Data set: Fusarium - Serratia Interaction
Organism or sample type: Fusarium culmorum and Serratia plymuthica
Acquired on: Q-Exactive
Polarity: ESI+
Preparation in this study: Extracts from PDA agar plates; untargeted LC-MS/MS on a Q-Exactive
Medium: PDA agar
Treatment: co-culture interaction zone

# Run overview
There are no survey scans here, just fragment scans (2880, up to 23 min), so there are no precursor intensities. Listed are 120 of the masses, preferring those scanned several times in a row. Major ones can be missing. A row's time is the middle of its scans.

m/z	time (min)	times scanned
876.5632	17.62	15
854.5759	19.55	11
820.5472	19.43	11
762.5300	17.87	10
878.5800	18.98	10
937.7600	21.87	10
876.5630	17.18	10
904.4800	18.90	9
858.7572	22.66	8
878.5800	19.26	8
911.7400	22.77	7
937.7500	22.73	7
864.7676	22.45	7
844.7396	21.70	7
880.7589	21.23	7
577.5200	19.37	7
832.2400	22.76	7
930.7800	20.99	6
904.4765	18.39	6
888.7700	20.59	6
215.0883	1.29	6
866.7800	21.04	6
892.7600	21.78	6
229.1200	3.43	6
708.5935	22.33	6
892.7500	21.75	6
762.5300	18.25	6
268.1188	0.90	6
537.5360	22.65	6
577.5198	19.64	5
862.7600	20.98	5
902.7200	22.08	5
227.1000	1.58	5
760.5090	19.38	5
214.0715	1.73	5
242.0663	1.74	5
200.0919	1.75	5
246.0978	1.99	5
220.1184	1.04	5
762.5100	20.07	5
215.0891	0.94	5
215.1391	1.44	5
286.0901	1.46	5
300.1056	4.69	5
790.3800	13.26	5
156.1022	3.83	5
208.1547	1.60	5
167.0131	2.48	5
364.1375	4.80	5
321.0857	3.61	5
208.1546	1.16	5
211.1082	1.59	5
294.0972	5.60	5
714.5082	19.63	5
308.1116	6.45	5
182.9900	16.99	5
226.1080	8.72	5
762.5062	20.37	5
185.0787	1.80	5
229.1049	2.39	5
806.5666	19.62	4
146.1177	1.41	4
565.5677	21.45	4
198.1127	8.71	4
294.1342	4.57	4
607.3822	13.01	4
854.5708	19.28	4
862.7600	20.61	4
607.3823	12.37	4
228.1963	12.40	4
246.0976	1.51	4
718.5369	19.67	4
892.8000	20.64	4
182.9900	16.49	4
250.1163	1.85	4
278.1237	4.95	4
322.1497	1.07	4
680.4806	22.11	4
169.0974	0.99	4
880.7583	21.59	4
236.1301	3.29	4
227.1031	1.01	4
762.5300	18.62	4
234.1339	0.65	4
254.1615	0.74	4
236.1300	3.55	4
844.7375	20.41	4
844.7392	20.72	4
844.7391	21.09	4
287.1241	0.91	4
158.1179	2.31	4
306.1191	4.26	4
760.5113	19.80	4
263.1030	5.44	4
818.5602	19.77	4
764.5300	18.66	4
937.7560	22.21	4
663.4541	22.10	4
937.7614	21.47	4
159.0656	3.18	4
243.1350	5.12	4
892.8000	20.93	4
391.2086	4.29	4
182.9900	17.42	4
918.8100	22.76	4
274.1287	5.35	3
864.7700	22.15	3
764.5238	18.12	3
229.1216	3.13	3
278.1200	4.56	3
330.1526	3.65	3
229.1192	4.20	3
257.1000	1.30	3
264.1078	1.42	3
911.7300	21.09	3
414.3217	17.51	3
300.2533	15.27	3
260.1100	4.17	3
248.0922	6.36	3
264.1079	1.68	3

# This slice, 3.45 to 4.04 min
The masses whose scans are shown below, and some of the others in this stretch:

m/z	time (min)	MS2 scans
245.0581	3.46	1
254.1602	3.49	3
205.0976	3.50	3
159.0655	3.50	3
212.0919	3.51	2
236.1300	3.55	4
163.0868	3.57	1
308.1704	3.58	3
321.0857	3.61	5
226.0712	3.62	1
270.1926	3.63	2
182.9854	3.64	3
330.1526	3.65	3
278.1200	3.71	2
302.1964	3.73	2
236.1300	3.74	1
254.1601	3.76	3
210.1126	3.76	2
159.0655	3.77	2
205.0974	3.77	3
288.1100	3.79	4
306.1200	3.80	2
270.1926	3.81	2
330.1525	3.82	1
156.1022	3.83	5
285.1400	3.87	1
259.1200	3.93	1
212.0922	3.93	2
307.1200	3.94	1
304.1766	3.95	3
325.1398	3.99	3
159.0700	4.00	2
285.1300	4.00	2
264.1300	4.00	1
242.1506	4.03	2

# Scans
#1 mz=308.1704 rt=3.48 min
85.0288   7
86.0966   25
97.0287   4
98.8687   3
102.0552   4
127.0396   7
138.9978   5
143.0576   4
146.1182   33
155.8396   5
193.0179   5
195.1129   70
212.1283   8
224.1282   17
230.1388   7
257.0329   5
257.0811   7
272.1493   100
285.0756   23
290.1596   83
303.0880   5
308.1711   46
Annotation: C13H26NO7+; most likely C13H25NO7 as [M+H]+. No structure assigned. Confidence 0.86.
Peak formulas, by exact mass: 85.0288: C4H5O2+; 86.0966: C5H12N+; 97.0287: C5H5O2+; 102.0552: C4H8NO2+; 127.0396: C6H7O3+; 146.1182: C7H16NO2+; 212.1283: C11H18NO3+; 224.1282: C12H18NO3+; 230.1388: C11H20NO4+ (loss of C2H6O3); 272.1493: C13H22NO5+ (loss of 2 H2O); 290.1596: C13H24NO6+ (loss of H2O); 308.1711: precursor

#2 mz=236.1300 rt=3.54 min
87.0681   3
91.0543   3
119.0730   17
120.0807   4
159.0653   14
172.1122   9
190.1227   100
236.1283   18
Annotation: C13H18NO3+; most likely C13H17NO3 as [M+H]+. No structure assigned. Confidence 0.90.
Peak formulas, by exact mass: 119.0730: C8H9N+•; 172.1122: C12H14N+ (loss of CH2O2 + H2O); 190.1227: C12H16NO+ (loss of CH2O2); 236.1283: precursor
Candidates for C13H17NO3 [M+H]+, with the chance of each: CCc1ccccc1OC(=O)C1CC(O)CN1: 11%; other: 89%

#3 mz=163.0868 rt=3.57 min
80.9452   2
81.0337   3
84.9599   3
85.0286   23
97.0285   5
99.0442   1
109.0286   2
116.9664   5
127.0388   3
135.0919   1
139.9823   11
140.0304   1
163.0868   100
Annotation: Tentative composition C9H11N2O+. This spectrum alone may not be enough to confirm it.

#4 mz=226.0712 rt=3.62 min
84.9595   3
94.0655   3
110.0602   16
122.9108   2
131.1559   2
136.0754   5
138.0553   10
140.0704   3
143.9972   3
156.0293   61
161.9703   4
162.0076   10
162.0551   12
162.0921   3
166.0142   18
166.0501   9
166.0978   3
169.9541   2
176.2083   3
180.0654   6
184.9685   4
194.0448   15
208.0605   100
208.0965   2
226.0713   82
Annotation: C10H12NO5+; most likely C10H11NO5 as [M+H]+. No structure assigned. Confidence 0.84.
Peak formulas, by exact mass: 110.0602: C6H8NO+; 136.0754: C8H10NO+ (loss of C2H2O4); 138.0553: C7H8NO2+ (loss of C3H4O3); 156.0293: C6H6NO4+ (loss of C4H6O); 162.0551: C9H8NO2+ (loss of CH2O2 + H2O); 166.0142: C7H4NO4+ (loss of C3H8O); 166.0501: C8H8NO3+ (loss of C2H4O2); 180.0654: C9H10NO3+ (loss of CH2O2); 194.0448: C9H8NO4+ (loss of CH4O); 208.0605: C10H10NO4+ (loss of H2O); 226.0713: precursor

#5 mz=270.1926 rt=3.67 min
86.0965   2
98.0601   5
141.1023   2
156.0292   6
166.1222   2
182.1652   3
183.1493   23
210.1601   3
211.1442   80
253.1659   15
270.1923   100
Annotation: [M+H]+ of C12H23N5O2; a weak lead is cyclo(L-Leu-Arg), CC(C)CC1NC(=O)C(CCCNC(=N)N)NC1=O or something close to it. Confidence 0.51. Likely class: Carboxylic acids and derivatives.
Peak formulas, by exact mass: 98.0601: C5H8NO+; 183.1493: C10H19N2O+ (loss of C2H5N3O); 211.1442: C11H19N2O2+ (loss of CH5N3); 253.1659: C12H21N4O2+ (loss of NH3); 270.1923: precursor
Candidates for C12H23N5O2 [M+H]+, with the chance of each: cyclo(L-Leu-Arg), CC(C)CC1NC(=O)C(CCCNC(=N)N)NC1=O: 36%; CCC(C)C1NC(=O)C(CCCNC(=N)N)NC1=O (in silico): 8%; other: 56%

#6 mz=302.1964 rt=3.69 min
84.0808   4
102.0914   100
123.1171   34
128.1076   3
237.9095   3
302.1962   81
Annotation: [M+H]+ of C15H27NO5; best candidate, uncertain: CC1(C)CC(OC(=O)CCC(=O)O)CC(C)(C)N1CCO. Confidence 0.65.
Peak formulas, by exact mass: 102.0914: C5H12NO+; 123.1171: C9H15+; 302.1962: precursor
Candidates for C15H27NO5 [M+H]+, with the chance of each: CC1(C)CC(OC(=O)CCC(=O)O)CC(C)(C)N1CCO: 65%; CC1(C)CC(O)CC(C)(C)N1CCOC(=O)CCC(=O)O: 5%; CCON1C(C)(C)CC(OC(=O)CCC(=O)O)CC1(C)C: 4%; CC(O)N1C(C)(C)CC(OC(=O)CCC(=O)O)CC1(C)C: 3%; other: 23%

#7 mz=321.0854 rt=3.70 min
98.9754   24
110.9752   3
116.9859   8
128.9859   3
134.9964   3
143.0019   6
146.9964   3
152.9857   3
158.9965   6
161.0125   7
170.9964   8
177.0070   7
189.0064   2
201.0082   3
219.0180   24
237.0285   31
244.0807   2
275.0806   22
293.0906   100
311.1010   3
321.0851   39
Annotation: Likely metal adduct ion. Confidence 0.86.

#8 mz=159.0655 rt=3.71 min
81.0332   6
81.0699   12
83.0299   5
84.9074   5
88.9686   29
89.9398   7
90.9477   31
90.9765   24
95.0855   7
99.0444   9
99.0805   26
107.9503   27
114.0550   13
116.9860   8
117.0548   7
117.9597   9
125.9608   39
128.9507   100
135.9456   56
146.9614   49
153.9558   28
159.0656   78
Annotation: Likely inorganic or metal-containing ion. Confidence 0.80.

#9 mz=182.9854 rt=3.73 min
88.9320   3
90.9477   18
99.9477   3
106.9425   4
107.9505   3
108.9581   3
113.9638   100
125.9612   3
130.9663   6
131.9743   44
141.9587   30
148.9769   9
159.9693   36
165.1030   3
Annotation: Reads as iron adduct ion (FeC5H7N2O2+). Confidence 0.91.

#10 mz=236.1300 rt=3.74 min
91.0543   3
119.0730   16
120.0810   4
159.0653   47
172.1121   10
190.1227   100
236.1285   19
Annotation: C13H18NO3+; most likely C13H17NO3 as [M+H]+. No structure assigned. Confidence 0.90.
Peak formulas, by exact mass: 119.0730: C8H9N+•; 172.1121: C12H14N+ (loss of CH2O2 + H2O); 190.1227: C12H16NO+ (loss of CH2O2); 236.1285: precursor
Candidates for C13H17NO3 [M+H]+, with the chance of each: CCc1ccccc1OC(=O)C1CC(O)CN1: 11%; other: 89%

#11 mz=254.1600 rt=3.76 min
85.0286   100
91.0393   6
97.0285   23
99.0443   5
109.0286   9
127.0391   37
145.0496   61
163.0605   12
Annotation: C10H24NO6+; most likely C10H20O6 as [M+NH4]+. No structure assigned. Confidence 0.99.
Peak formulas, by exact mass: 85.0286: C4H5O2+; 91.0393: C3H7O3+; 97.0285: C5H5O2+; 99.0443: C5H7O2+; 109.0286: C6H5O2+; 127.0391: C6H7O3+
Candidates for C10H20O6 [M+NH4]+, with the chance of each: Butyl-a-glucopyranoside, CCCCOC1OC(CO)C(O)C(O)C1O: 15%; 2-butan-2-yloxy-6-(hydroxymethyl)oxane-3,4,5-triol, CCC(C)OC1OC(CO)C(O)C(O)C1O: 9%; 2-(hydroxymethyl)-6-(2-methylpropoxy)oxane-3,4,5-triol, CC(C)COC1OC(CO)C(O)C(O)C1O: 7%; n-butyl-beta-d-fructopyranoside, CCCCOC1(CO)OCC(O)C(O)C1O: 3%; other: 66%

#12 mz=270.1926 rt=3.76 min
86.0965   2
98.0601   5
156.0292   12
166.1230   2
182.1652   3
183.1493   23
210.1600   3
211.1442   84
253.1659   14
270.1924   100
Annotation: [M+H]+ of C12H23N5O2; a weak lead is cyclo(L-Leu-Arg), CC(C)CC1NC(=O)C(CCCNC(=N)N)NC1=O or something close to it. Confidence 0.51. Likely class: Carboxylic acids and derivatives.
Peak formulas, by exact mass: 98.0601: C5H8NO+; 183.1493: C10H19N2O+ (loss of C2H5N3O); 211.1442: C11H19N2O2+ (loss of CH5N3); 253.1659: C12H21N4O2+ (loss of NH3); 270.1924: precursor
Candidates for C12H23N5O2 [M+H]+, with the chance of each: cyclo(L-Leu-Arg), CC(C)CC1NC(=O)C(CCCNC(=N)N)NC1=O: 36%; CCC(C)C1NC(=O)C(CCCNC(=N)N)NC1=O (in silico): 8%; other: 56%

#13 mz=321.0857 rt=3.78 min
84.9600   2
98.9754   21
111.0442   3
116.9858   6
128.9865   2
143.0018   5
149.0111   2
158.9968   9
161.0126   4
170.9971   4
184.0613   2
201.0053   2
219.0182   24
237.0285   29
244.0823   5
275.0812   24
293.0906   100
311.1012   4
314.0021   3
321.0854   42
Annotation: Likely metal adduct ion. Confidence 0.86.

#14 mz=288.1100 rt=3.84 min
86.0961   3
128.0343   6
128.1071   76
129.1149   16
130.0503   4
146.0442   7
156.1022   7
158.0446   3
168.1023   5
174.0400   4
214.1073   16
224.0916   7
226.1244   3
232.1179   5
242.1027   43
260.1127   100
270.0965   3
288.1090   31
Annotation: Tentative composition C12H18NO7+. Confidence 0.79.
Peak formulas, by exact mass: 128.0343: C5H6NO3+; 128.1071: C7H14NO+; 146.0442: C5H8NO4+; 156.1022: C8H14NO2+; 168.1023: C9H14NO2+; 174.0400: C6H8NO5+; 214.1073: C10H16NO4+ (loss of C2H2O3); 224.0916: C11H14NO4+ (loss of CH2O2 + H2O); 232.1179: C10H18NO5+ (loss of C2O2); 242.1027: C11H16NO5+ (loss of CH2O2); 260.1127: C11H18NO6+ (loss of CO); 288.1090: precursor

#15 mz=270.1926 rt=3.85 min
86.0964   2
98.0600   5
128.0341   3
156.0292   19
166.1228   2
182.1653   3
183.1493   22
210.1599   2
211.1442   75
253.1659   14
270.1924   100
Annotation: [M+H]+ of C12H23N5O2; a weak lead is cyclo(L-Leu-Arg), CC(C)CC1NC(=O)C(CCCNC(=N)N)NC1=O or something close to it. Confidence 0.51. Likely class: Carboxylic acids and derivatives.
Peak formulas, by exact mass: 98.0600: C5H8NO+; 183.1493: C10H19N2O+ (loss of C2H5N3O); 211.1442: C11H19N2O2+ (loss of CH5N3); 253.1659: C12H21N4O2+ (loss of NH3); 270.1924: precursor
Candidates for C12H23N5O2 [M+H]+, with the chance of each: cyclo(L-Leu-Arg), CC(C)CC1NC(=O)C(CCCNC(=N)N)NC1=O: 36%; CCC(C)C1NC(=O)C(CCCNC(=N)N)NC1=O (in silico): 8%; other: 56%

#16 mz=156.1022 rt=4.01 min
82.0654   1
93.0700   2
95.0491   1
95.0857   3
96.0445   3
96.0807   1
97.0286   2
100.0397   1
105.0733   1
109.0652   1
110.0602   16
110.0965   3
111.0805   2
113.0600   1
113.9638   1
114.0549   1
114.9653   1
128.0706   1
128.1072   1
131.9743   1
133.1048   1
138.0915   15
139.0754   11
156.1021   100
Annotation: C8H14NO2+; most likely C8H13NO2 as [M+H]+. No structure assigned. Confidence 0.91.
Peak formulas, by exact mass: 82.0654: C5H8N+ (loss of C3H6O2); 93.0700: C7H9+ (loss of CH5NO2); 95.0491: C6H7O+ (loss of C2H7NO); 95.0857: C7H11+ (loss of CH3NO2); 96.0445: C5H6NO+ (loss of C3H8O); 97.0286: C5H5O2+ (loss of C3H9N); 109.0652: C7H9O+ (loss of CH5NO); 110.0602: C6H8NO+ (loss of C2H6O); 110.0965: C7H12N+ (loss of CH2O2); 111.0805: C7H11O+ (loss of CH3NO); 113.0600: C6H9O2+ (loss of C2H5N); 114.0549: C5H8NO2+ (loss of C3H6); 128.0706: C6H10NO2+ (loss of C2H4); 128.1072: C7H14NO+ (loss of CO); 138.0915: C8H12NO+ (loss of H2O); 139.0754: C8H11O2+ (loss of NH3); 156.1021: precursor

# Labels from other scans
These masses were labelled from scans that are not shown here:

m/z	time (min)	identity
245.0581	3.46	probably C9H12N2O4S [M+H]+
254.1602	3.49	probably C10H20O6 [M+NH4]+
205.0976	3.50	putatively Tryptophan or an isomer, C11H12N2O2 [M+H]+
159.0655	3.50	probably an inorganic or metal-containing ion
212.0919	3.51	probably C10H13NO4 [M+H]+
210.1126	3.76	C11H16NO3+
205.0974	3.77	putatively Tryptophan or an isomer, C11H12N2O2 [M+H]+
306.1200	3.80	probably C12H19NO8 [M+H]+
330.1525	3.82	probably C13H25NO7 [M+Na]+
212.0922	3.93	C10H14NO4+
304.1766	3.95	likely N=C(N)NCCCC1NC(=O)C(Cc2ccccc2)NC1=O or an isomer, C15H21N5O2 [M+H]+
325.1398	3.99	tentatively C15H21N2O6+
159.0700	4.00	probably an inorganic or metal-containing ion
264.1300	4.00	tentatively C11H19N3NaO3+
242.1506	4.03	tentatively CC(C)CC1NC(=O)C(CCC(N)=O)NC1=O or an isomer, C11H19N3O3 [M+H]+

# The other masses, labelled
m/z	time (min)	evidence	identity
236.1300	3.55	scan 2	probably C13H17NO3 [M+H]+
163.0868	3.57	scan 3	tentatively C9H11N2O+
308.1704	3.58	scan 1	probably C13H25NO7 [M+H]+
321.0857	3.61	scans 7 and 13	probably a metal adduct ion
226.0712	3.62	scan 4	probably C10H11NO5 [M+H]+
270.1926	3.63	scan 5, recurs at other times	tentatively cyclo(L-Leu-Arg) or an isomer, C12H23N5O2 [M+H]+ (perhaps background, or a peak's tail)
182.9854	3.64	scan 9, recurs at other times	probably an iron adduct ion (perhaps background, or a peak's tail)
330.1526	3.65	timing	probably [M+Na]+ of the molecule that gives 308.1704 (C13H25NO7)
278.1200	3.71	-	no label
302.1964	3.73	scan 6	tentatively CC1(C)CC(OC(=O)CCC(=O)O)CC(C)(C)N1CCO, C15H27NO5 [M+H]+, usually a lab contaminant
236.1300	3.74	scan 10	probably C13H17NO3 [M+H]+
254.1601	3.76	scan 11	probably C10H20O6 [M+NH4]+
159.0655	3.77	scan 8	probably an inorganic or metal-containing ion
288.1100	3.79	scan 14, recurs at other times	tentatively C12H18NO7+ (perhaps background, or a peak's tail)
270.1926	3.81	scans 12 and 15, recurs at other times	tentatively cyclo(L-Leu-Arg) or an isomer, C12H23N5O2 [M+H]+ (perhaps background, or a peak's tail)
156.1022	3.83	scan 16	probably C8H13NO2 [M+H]+
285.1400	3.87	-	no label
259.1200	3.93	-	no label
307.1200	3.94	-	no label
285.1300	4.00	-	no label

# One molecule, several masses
- At 3.58 min, 2 masses probably come from one molecule, C13H25NO7: 308.1704 [M+H]+ and 330.1526 [M+Na]+.